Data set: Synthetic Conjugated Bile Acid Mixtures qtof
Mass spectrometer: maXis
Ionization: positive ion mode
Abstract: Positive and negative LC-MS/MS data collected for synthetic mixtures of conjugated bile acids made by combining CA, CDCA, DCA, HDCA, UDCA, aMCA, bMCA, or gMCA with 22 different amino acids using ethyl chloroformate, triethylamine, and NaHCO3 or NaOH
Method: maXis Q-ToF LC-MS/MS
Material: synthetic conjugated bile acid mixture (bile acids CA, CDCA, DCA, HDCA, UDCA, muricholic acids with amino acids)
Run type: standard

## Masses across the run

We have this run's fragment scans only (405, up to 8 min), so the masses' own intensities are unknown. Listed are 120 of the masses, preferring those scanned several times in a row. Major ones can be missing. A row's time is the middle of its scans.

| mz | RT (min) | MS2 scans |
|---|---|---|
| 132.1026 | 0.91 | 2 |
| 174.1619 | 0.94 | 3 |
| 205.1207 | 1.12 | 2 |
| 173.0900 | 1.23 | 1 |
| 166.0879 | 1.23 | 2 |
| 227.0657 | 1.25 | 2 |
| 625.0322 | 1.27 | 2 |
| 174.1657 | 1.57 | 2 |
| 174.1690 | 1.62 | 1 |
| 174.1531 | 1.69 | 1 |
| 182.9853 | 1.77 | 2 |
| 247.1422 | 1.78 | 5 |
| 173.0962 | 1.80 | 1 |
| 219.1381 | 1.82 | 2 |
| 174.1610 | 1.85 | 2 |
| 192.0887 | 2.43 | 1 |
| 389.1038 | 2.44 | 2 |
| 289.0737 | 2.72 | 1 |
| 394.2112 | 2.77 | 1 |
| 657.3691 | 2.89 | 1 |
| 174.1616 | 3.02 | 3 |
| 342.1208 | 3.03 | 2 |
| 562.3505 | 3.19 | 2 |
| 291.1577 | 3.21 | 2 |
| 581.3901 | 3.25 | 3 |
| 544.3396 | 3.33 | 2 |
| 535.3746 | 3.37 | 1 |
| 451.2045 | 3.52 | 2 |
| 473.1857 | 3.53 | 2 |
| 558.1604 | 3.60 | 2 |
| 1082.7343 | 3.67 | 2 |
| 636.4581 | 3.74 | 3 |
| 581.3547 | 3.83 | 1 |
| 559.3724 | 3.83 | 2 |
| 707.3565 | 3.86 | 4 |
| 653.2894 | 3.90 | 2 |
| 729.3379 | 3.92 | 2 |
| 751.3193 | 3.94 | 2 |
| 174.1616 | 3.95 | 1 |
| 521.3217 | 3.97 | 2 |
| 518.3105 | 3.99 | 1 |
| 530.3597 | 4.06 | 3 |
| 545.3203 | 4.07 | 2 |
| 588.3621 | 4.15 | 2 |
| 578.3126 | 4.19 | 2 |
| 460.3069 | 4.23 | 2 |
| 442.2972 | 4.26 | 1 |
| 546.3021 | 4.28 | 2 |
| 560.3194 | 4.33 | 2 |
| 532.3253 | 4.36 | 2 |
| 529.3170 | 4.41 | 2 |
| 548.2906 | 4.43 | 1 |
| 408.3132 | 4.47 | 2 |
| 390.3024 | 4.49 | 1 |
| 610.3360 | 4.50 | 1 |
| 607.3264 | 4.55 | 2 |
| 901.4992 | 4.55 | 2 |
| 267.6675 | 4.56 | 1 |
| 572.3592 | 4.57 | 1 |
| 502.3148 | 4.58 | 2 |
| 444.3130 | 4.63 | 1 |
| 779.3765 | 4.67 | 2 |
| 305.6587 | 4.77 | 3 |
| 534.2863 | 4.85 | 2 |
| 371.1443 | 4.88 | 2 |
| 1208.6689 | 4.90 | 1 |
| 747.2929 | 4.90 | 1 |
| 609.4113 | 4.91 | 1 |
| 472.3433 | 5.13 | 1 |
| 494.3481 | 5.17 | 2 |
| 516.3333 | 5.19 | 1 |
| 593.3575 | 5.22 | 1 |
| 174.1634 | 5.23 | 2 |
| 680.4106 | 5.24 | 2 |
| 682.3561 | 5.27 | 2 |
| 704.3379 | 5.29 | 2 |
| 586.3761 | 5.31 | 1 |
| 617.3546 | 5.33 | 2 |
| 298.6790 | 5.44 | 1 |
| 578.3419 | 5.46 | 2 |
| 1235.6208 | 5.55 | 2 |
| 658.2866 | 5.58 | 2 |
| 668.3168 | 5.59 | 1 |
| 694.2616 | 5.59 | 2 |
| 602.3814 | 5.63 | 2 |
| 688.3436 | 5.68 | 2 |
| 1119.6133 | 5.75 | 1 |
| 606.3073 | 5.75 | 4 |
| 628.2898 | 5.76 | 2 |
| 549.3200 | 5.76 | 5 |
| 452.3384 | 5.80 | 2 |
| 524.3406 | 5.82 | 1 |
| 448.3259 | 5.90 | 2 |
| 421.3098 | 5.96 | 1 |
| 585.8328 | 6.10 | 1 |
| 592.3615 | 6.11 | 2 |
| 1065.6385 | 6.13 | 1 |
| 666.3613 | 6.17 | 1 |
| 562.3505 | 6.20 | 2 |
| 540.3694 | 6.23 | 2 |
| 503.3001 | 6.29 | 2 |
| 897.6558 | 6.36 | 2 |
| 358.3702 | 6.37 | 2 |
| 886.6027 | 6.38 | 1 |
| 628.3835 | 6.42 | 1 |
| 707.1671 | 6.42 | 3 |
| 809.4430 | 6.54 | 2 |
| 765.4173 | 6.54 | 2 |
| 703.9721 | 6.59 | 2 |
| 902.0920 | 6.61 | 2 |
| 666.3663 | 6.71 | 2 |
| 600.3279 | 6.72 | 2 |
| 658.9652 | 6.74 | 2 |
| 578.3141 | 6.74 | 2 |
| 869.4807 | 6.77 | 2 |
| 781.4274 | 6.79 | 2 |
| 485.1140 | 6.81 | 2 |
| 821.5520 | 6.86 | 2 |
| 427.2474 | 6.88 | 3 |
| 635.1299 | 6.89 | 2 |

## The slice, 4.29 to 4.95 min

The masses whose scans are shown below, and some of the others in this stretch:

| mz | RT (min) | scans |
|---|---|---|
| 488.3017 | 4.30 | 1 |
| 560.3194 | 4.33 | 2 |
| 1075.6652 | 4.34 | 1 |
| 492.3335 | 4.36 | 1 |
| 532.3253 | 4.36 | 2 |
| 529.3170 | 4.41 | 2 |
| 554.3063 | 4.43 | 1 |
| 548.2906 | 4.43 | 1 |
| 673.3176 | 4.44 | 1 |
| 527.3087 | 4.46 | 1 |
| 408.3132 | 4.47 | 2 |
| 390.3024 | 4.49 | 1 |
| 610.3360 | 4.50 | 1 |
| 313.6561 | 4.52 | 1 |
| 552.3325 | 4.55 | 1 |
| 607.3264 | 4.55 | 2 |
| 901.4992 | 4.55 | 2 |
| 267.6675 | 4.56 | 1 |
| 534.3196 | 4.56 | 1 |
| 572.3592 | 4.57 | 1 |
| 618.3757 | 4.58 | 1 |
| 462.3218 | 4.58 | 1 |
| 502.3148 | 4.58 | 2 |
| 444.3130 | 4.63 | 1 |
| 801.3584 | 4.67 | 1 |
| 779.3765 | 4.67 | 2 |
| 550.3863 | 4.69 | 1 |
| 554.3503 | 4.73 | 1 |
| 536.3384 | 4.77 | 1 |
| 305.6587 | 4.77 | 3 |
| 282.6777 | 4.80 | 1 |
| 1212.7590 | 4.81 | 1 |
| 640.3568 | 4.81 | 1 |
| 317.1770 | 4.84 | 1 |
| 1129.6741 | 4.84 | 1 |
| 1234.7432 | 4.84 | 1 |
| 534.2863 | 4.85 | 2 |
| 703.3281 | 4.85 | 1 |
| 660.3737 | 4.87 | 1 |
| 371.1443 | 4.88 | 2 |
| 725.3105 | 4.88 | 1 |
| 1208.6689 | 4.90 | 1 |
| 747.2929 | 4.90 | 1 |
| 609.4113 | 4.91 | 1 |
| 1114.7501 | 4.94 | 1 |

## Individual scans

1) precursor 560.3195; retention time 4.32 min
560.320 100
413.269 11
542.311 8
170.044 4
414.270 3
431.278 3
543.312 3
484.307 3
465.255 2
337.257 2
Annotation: Putatively Glu-CA (C29H47NO8, [M+Na]+): CC(CCC(=O)NC(CCC(=O)O)C(=O)O)C1CCC2C3C(O)CC4CC(O)CCC4(C)C3CC(O)C12C.
Fragment ions:
- 560.320 = C29H47NNaO8+ precursor
- 542.311 = C29H45NNaO7+ (H2O lost)
- 465.255 = C25H37O8+ (C4H10NNa lost)
- 431.278 = C24H40NaO5+ (C5H7NO3 lost)
- 337.257 = C24H33O+
- 170.044 = C5H9NNaO4+

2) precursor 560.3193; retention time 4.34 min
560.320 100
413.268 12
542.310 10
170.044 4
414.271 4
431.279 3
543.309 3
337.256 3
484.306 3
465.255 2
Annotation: [M+Na]+, C29H47NO8, CC(CCC(=O)NC(CCC(=O)O)C(=O)O)C1CCC2C3C(O)CC4CC(O)CCC4(C)C3CC(O)C12C, Glu-CA [level 2] Stereochemistry is not determined.
Fragment ions:
- 560.320 = C29H47NNaO8+ precursor
- 542.310 = C29H45NNaO7+ (H2O lost)
- 465.255 = C25H37O8+ (C4H10NNa lost)
- 431.279 = C24H40NaO5+ (C5H7NO3 lost)
- 337.256 = C24H33O+
- 170.044 = C5H9NNaO4+

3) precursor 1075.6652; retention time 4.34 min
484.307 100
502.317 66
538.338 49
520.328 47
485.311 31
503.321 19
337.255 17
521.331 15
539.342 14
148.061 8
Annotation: Elutes with scan 1, and the two masses fit one molecule, C29H47NO8, as [M+Na]+ there and [2M+H]+ here. The ion is then C58H95N2O16+.
Fragment ions:
- 337.255 = C24H33O+
- 148.061 = C5H10NO4+

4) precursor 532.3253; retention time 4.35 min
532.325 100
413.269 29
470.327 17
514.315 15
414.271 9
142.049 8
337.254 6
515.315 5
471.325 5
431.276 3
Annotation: Thr-CA, C28H47NO7, [M+Na]+, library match (level 2). SMILES CC(O)C(NC(=O)CCC(C)C1CCC2C3C(O)CC4CC(O)CCC4(C)C3CC(O)C12C)C(=O)O A positional isomer or stereoisomer could give the same spectrum.
Fragment ions:
- 532.325 = C28H47NNaO7+ precursor
- 514.315 = C28H45NNaO6+ (H2O lost)
- 470.327 = C27H45NNaO4+ (CH2O3 lost)
- 337.254 = C22H34NaO+ (C6H13NO6 lost)
- 142.049 = C4H9NNaO3+

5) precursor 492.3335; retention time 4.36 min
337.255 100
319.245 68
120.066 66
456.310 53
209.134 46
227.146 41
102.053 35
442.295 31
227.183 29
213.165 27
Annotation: Ion formula C28H46NO6+; adduct and structure open. (p = 0.99). Likely class: Steroids and steroid derivatives.
Fragment ions:
- 442.295 = C27H40NO4+
- 227.183 = C17H23+
- 227.146 = C16H19O+
- 213.165 = C16H21+
- 209.134 = C16H17+
- 120.066 = C4H10NO3+

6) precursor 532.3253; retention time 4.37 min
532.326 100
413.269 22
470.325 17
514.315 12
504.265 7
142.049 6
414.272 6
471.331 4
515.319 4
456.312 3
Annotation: Neutral formula C28H47NO7 ([M+Na]+); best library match Thr-CA, SMILES CC(O)C(NC(=O)CCC(C)C1CCC2C3C(O)CC4CC(O)CCC4(C)C3CC(O)C12C)C(=O)O. Stereochemistry is not determined.
Fragment ions:
- 532.326 = C28H47NNaO7+ precursor
- 514.315 = C28H45NNaO6+ (H2O lost)
- 142.049 = C4H9NNaO3+

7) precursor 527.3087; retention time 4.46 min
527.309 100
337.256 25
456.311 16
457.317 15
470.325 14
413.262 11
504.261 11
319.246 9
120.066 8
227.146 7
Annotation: By mass alone: 120.066 C4H10NO3+.

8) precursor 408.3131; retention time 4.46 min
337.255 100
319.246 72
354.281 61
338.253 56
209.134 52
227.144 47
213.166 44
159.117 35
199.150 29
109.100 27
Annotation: Likely formula C24H41NO4 ([M+H]+, ion C24H42NO4+). (p = 0.87). Likely class: Steroids and steroid derivatives.
Fragment ions:
- 354.281 = C24H36NO+ (3 H2O lost)
- 338.253 = C23H32NO+
- 337.255 = C24H33O+
- 319.246 = C24H31+
- 213.166 = C16H21+
- 209.134 = C16H17+
- 199.150 = C15H19+
- 159.117 = C12H15+
Ranked candidates for C24H41NO4 [M+H]+:
- CC(CCC(N)=O)C1CCC2C3C(O)CC4CC(O)CCC4(C)C3CC(O)C12C (45%)
- CC(CCC(=O)O)C1CCC2C3C(O)CC4CC(N)CCC4(C)C3CC(O)C12C (5%)
- none of these (50%)

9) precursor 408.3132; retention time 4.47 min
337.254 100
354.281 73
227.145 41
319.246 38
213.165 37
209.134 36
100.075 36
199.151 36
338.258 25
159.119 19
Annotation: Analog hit: glycocholic acid | CC(CCC(O)=NCC(=O)O)C1CCC2C3C(O)CC4CC(O)CCC4(C)C3CC(O)C12C | [M+H]+ | delta -58.0055 | -C2H2O2. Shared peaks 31, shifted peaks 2. Formula C24H41NO4, [M+H]+. The formula is firmer than the structure.
Fragment ions:
- 354.281 = C24H36NO+ (3 H2O lost)
- 337.254 = C24H33O+
- 319.246 = C24H31+
- 213.165 = C16H21+
- 209.134 = C16H17+
- 199.151 = C15H19+
- 159.119 = C12H15+

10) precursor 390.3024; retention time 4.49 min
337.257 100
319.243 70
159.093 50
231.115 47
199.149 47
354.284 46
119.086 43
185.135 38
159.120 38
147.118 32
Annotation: Comes out with scan 8, and together they fit one molecule, C24H41NO4, as [M+H]+ there and [M+H-H2O]+ here. So this ion is probably C24H40NO3+.
Fragment ions:
- 354.284 = C24H36NO+ (2 H2O lost)
- 337.257 = C24H33O+ (2 H2O + NH3 lost)
- 319.243 = C24H31+
- 199.149 = C15H19+ (C9H21NO3 lost)
- 185.135 = C14H17+
- 147.118 = C11H15+
- 119.086 = C9H11+
Ranked candidates:
- CC(CCC(N)=O)C1CCC2C3C(O)CC4CC(O)CCC4(C)C3CC(O)C12C as [M+H-H2O]+ (12%)
- CC(CCC(N)=O)C1CCC2C3C(=O)CC4CC(O)CCC4(C)C3CCC12C as [M+H]+ (5%)
- none of these (83%)

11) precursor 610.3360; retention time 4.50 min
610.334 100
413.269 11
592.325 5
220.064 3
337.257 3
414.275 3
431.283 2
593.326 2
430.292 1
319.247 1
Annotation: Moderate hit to Ldopa-ca, O=C(O)C(Cc1ccc(O)c(O)c1)NC(=O)CCC(C)C1CCC2C3C(O)CC4CC(O)CCC4(C)C3CC(O)C12C; C33H49NO8 as [M+Na]+. The formula is firmer than the structure.
Fragment ions:
- 610.334 = C33H49NNaO8+ precursor
- 592.325 = C33H47NNaO7+ (H2O lost)
- 337.257 = C24H33O+
- 319.247 = C24H31+
- 220.064 = C11H10NO4+

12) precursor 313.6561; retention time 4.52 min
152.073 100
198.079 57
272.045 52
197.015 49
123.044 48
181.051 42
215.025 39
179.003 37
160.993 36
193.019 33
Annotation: Unassigned.

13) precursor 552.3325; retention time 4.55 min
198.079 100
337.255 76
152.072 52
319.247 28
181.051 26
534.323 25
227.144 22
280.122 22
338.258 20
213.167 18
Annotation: Ion formula C33H46NO6+; adduct and structure open. (p = 0.99). Likely class: Steroids and steroid derivatives.
Fragment ions:
- 534.323 = C33H44NO5+ (H2O lost)
- 337.255 = C24H33O+
- 319.247 = C24H31+
- 280.122 = C14H18NO5+
- 227.144 = C16H19O+
- 213.167 = C16H21+
- 198.079 = C9H12NO4+
- 181.051 = C9H9O4+
- 152.072 = C8H10NO2+

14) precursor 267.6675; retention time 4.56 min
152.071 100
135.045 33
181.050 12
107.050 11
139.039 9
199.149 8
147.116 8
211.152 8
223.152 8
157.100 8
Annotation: Unknown.

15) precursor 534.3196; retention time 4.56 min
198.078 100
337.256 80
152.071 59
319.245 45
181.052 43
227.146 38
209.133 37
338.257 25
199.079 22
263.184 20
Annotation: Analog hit: Ldopa-dca | CC(CCC(=O)NC(Cc1ccc(O)c(O)c1)C(=O)O)C1CCC2C3CCC4CC(O)CCC4(C)C3CC(O)C12C | [M+H-2H2O]+ | delta -2.0157 | -H2. 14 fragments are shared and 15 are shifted. That gives C33H44NO5+. The link is tentative.
Fragment ions:
- 337.256 = C24H33O+ (C9H11NO4 lost)
- 319.245 = C24H31+
- 227.146 = C16H19O+
- 209.133 = C16H17+
- 198.078 = C9H12NO4+
- 181.052 = C9H9O4+
- 152.071 = C8H10NO2+

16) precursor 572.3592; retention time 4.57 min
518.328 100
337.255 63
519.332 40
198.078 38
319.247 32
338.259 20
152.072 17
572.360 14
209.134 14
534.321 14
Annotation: C33H49NO7, [M+H]+: Tyr-CA or an isomer (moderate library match). CC(CCC(=O)NC(Cc1ccc(O)cc1)C(=O)O)C1CCC2C3C(O)CC4CC(O)CCC4(C)C3CC(O)C12C.
Fragment ions:
- 572.360 = C33H50NO7+ precursor
- 518.328 = C33H44NO4+ (3 H2O lost)
- 337.255 = C24H33O+
- 319.247 = C24H31+
- 209.134 = C16H17+

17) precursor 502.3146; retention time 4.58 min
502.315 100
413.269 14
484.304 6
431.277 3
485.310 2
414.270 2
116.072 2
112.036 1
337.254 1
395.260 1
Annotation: [M+Na]+ of C27H45NO6; probably Ala-CA, CC(NC(=O)CCC(C)C1CCC2C3C(O)CC4CC(O)CCC4(C)C3CC(O)C12C)C(=O)O or a near isomer. (p = 0.76).
Fragment ions:
- 502.315 = C27H45NNaO6+ precursor
- 484.304 = C27H43NNaO5+ (H2O lost)
- 431.277 = C24H40NaO5+ (C3H5NO lost)
- 116.072 = C5H10NO2+

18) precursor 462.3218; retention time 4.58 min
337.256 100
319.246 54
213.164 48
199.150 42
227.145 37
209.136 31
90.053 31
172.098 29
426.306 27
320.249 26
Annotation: Ion formula C27H44NO5+; adduct and structure open. (p = 1.00).
Fragment ions:
- 426.306 = C27H40NO3+ (2 H2O lost)
- 337.256 = C24H33O+
- 319.246 = C24H31+
- 227.145 = C16H19O+
- 213.164 = C16H21+
- 209.136 = C16H17+
- 199.150 = C15H19+
- 172.098 = C8H14NO3+

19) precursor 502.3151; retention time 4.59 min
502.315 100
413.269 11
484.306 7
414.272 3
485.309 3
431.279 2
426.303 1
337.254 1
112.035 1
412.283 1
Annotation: [M+Na]+ of C27H45NO6; probably Ala-CA, CC(NC(=O)CCC(C)C1CCC2C3C(O)CC4CC(O)CCC4(C)C3CC(O)C12C)C(=O)O or a near isomer. (p = 0.78). Likely class: Steroids and steroid derivatives.
Fragment ions:
- 502.315 = C27H45NNaO6+ precursor
- 484.306 = C27H43NNaO5+ (H2O lost)

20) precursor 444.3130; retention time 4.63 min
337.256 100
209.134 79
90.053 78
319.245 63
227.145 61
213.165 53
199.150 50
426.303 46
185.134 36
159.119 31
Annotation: Ala-CA, C27H45NO6, [M+H-2H2O]+, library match (level 2). SMILES CC(NC(=O)CCC(C)C1CCC2C3C(O)CC4CC(O)CCC4(C)C3CC(O)C12C)C(=O)O.
Fragment ions:
- 426.303 = C27H40NO3+ (H2O lost)
- 337.256 = C24H33O+ (C3H9NO3 lost)
- 319.245 = C24H31+
- 227.145 = C16H19O+
- 213.165 = C16H21+
- 209.134 = C16H17+
- 199.150 = C15H19+
- 185.134 = C14H17+
- 159.119 = C12H15+

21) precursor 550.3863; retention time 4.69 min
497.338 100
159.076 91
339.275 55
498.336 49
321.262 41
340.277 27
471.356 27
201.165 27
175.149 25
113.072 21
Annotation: [M+H]+ of C30H51N3O6; probably Citrulline-UDCA, CC(CCC(=O)NC(CCCNC(N)=O)C(=O)O)C1CCC2C3C(O)CC4CC(O)CCC4(C)C3CCC12C or a near isomer. (p = 0.84). Likely class: Steroids and steroid derivatives.
Fragment ions:
- 498.336 = C29H44N3O4+
- 497.338 = C30H45N2O4+ (2 H2O + NH3 lost)
- 201.165 = C15H21+
- 175.149 = C13H19+
- 159.076 = C6H11N2O3+
- 113.072 = C5H9N2O+
Ranked candidates for C30H51N3O6 [M+H]+:
- Citrulline-UDCA, CC(CCC(=O)NC(CCCNC(N)=O)C(=O)O)C1CCC2C3C(O)CC4CC(O)CCC4(C)C3CCC12C (24%)
- Citrulline-HDCA, CC(CCC(=O)NC(CCCNC(N)=O)C(=O)O)C1CCC2C3CC(O)C4CC(O)CCC4(C)C3CCC12C (in silico) (4%)
- none of these (72%)

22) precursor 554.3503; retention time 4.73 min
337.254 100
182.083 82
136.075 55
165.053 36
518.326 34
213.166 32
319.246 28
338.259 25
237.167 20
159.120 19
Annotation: Ion formula C33H48NO6+; adduct and structure open. (p = 1.00). Likely class: Steroids and steroid derivatives.
Fragment ions:
- 518.326 = C33H44NO4+ (2 H2O lost)
- 337.254 = C24H33O+
- 319.246 = C24H31+
- 237.167 = C18H21+
- 213.166 = C16H21+
- 182.083 = C9H12NO3+
- 136.075 = C8H10NO+

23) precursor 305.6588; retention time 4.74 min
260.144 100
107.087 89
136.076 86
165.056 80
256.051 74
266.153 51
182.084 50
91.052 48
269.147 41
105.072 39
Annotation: Unassigned.

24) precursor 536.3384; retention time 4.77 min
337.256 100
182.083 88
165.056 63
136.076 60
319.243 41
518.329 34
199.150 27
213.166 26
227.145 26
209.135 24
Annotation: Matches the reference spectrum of Tyr-CA. Formula C33H49NO7, ion [M+H-2H2O]+, structure CC(CCC(=O)NC(Cc1ccc(O)cc1)C(=O)O)C1CCC2C3C(O)CC4CC(O)CCC4(C)C3CC(O)C12C. No standard was run, so an isomer is possible.
Fragment ions:
- 518.329 = C33H44NO4+ (H2O lost)
- 337.256 = C24H33O+ (C9H13NO4 lost)
- 319.243 = C24H31+
- 227.145 = C16H19O+
- 213.166 = C16H21+
- 209.135 = C16H17+
- 199.150 = C15H19+
- 182.083 = C9H12NO3+ (*NC(Cc1ccc(O)cc1)C(=O)O)
- 165.056 = C9H9O3+ (*C(Cc1ccc(O)cc1)C(=O)O)
- 136.076 = C8H10NO+ tyrosine immonium

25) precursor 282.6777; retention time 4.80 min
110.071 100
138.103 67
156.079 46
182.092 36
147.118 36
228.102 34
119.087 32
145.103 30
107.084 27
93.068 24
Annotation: Not annotated.

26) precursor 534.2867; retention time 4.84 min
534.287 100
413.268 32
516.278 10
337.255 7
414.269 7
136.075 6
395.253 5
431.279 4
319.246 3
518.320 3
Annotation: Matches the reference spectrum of Cys-CA. Formula C27H45NO6S, ion [M+Na]+, structure CC(CCC(=O)NC(CS)C(=O)O)C1CCC2C3C(O)CC4CC(O)CCC4(C)C3CC(O)C12C.
Fragment ions:
- 534.287 = C27H45NNaO6S+ precursor
- 516.278 = C27H43NNaO5S+ (H2O lost)
- 413.268 = C24H38NaO4+ (C3H7NO2S lost)
- 136.075 = C6H11NNaO+

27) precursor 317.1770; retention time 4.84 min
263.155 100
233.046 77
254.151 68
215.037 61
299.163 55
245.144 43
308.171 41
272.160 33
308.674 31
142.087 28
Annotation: Not annotated.

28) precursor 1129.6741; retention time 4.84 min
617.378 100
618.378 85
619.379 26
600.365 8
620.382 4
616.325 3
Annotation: Best ion formula, uncertain: C66H94N2NaO12+. This ion alone may not settle the call. Much of the strong signal is not assigned to this ion.

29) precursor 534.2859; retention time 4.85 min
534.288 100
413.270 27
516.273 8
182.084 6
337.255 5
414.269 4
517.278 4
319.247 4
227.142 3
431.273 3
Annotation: Tentatively Cys-CA, CC(CCC(=O)NC(CS)C(=O)O)C1CCC2C3C(O)CC4CC(O)CCC4(C)C3CC(O)C12C (C27H45NO6S, [M+Na]+). (p = 0.55). Likely class: Steroids and steroid derivatives.
Fragment ions:
- 534.288 = C27H45NNaO6S+ precursor
- 227.142 = C14H20NaO+
Ranked candidates for C27H45NO6S [M+Na]+:
- Cys-CA, CC(CCC(=O)NC(CS)C(=O)O)C1CCC2C3C(O)CC4CC(O)CCC4(C)C3CC(O)C12C (55%)
- CC(CCC(=O)O)C1CCC2C3C(O)CC4CC(NC(CS)C(=O)O)CCC4(C)C3CC(O)C12C (10%)
- none of these (35%)

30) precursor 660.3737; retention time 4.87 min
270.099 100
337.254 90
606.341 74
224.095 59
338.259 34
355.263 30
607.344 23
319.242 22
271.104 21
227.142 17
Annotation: [M+H]+ of C36H53NO10; a weak lead is CC(=O)OCOc1ccc(CC(NC(=O)CCC(C)C2CCC3C4C(O)CC5CC(O)CCC5(C)C4CC(O)C23C)C(=O)O)cc1O or something close to it. (p = 0.51).
Fragment ions:
- 355.263 = C24H35O2+
- 337.254 = C24H33O+
- 319.242 = C24H31+
- 270.099 = C12H16NO6+
- 224.095 = C11H14NO4+
Ranked candidates for C36H53NO10 [M+H]+:
- CC(=O)OCOc1ccc(CC(NC(=O)CCC(C)C2CCC3C4C(O)CC5CC(O)CCC5(C)C4CC(O)C23C)C(=O)O)cc1O (26%)
- none of these (74%)

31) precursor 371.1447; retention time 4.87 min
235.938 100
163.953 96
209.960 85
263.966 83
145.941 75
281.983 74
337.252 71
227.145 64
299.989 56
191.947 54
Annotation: No annotation.

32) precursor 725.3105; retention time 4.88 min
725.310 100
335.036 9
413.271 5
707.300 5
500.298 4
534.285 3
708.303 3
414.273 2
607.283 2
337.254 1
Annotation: Formula candidates: C41H45N2O10+, score 0.32.

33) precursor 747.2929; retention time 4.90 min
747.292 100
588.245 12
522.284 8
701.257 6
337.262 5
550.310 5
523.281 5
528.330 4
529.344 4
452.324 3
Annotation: Precursor loses C2H6O to 701.257.

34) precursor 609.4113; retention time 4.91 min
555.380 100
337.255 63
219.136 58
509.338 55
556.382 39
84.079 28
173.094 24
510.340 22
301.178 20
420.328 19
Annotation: Ion formula C33H57N2O8+; adduct and structure open. (p = 0.99). Likely class: Steroids and steroid derivatives.
Fragment ions:
- 301.178 = C14H25N2O5+
- 219.136 = C9H19N2O4+
- 173.094 = C7H13N2O3+

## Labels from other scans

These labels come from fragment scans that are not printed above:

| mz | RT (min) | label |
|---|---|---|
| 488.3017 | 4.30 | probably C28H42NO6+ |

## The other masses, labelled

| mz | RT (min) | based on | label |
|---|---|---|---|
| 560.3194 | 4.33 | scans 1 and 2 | putatively Glu-CA, C29H47NO8 [M+Na]+ |
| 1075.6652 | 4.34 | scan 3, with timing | probably [2M+H]+ of the molecule that gives 560.3194 (putatively Glu-CA) |
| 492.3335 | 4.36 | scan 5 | C28H46NO6+ |
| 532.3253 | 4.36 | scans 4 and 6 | putatively Thr-CA, C28H47NO7 [M+Na]+ |
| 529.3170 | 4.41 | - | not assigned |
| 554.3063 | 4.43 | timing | probably [M+2Na-H]+ of the molecule that gives 532.3253 (putatively Thr-CA) |
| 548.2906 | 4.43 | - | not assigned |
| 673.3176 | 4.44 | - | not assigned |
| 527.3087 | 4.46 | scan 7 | not assigned |
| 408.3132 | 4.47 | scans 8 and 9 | probably C24H41NO4 [M+H]+ |
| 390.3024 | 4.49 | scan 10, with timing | probably [M+H-H2O]+ of the molecule that gives 408.3132 (C24H41NO4) |
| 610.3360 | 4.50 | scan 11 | tentatively Ldopa-ca or an isomer, C33H49NO8 [M+Na]+ |
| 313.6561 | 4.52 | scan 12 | not assigned |
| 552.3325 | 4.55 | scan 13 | C33H46NO6+ |
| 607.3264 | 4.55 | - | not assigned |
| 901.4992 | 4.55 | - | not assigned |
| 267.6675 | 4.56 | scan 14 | not assigned |
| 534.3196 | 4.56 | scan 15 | C33H44NO5+ |
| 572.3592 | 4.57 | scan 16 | tentatively Tyr-CA or an isomer, C33H49NO7 [M+H]+ |
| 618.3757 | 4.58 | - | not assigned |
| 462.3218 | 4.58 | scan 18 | C27H44NO5+ |
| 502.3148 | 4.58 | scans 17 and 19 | likely Ala-CA or an isomer, C27H45NO6 [M+Na]+ |
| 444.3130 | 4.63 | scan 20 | putatively Ala-CA, C27H45NO6 [M+H-2H2O]+ |
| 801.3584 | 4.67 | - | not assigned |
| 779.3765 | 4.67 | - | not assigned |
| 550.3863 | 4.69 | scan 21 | likely Citrulline-UDCA or an isomer, C30H51N3O6 [M+H]+ |
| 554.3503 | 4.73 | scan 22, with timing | probably [M+H-H2O]+ of the molecule that gives 536.3384 (putatively Tyr-CA) |
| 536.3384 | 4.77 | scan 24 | putatively Tyr-CA, C33H49NO7 [M+H-2H2O]+ |
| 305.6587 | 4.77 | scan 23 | not assigned |
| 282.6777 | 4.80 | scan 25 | not assigned |
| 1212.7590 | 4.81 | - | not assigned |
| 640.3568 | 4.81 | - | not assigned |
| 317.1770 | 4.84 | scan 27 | not assigned |
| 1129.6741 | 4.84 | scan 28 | tentatively C66H94N2NaO12+ (the spectrum may be mixed) |
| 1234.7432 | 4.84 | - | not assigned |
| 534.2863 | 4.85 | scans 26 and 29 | putatively Cys-CA, C27H45NO6S [M+Na]+ |
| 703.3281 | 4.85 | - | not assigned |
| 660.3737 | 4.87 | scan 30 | tentatively CC(=O)OCOc1ccc(CC(NC(=O)CCC(C)C2CCC3C4C(O)CC5CC(O)CCC5(C)C4CC(O)C23C)C(=O)O)cc1O or an isomer, C36H53NO10 [M+H]+ |
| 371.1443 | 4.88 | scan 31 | not assigned |
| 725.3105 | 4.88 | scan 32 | not assigned |
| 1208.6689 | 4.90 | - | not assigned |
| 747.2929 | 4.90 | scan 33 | not assigned |
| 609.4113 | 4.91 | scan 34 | C33H57N2O8+ |
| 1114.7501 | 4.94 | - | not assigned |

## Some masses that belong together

- At 4.33 min, 2 masses probably come from one molecule, putatively Glu-CA (C29H47NO8): 560.3194 [M+Na]+ and 1075.6652 [2M+H]+.
- At 4.36 min, 2 masses probably come from one molecule, putatively Thr-CA (C28H47NO7): 532.3253 [M+Na]+ and 554.3063 [M+2Na-H]+.
- At 4.47 min, 2 masses probably come from one molecule, C24H41NO4: 408.3132 [M+H]+ and 390.3024 [M+H-H2O]+.
- At 4.77 min, 2 masses probably come from one molecule, putatively Tyr-CA (C33H49NO7): 536.3384 [M+H-2H2O]+ and 554.3503 [M+H-H2O]+.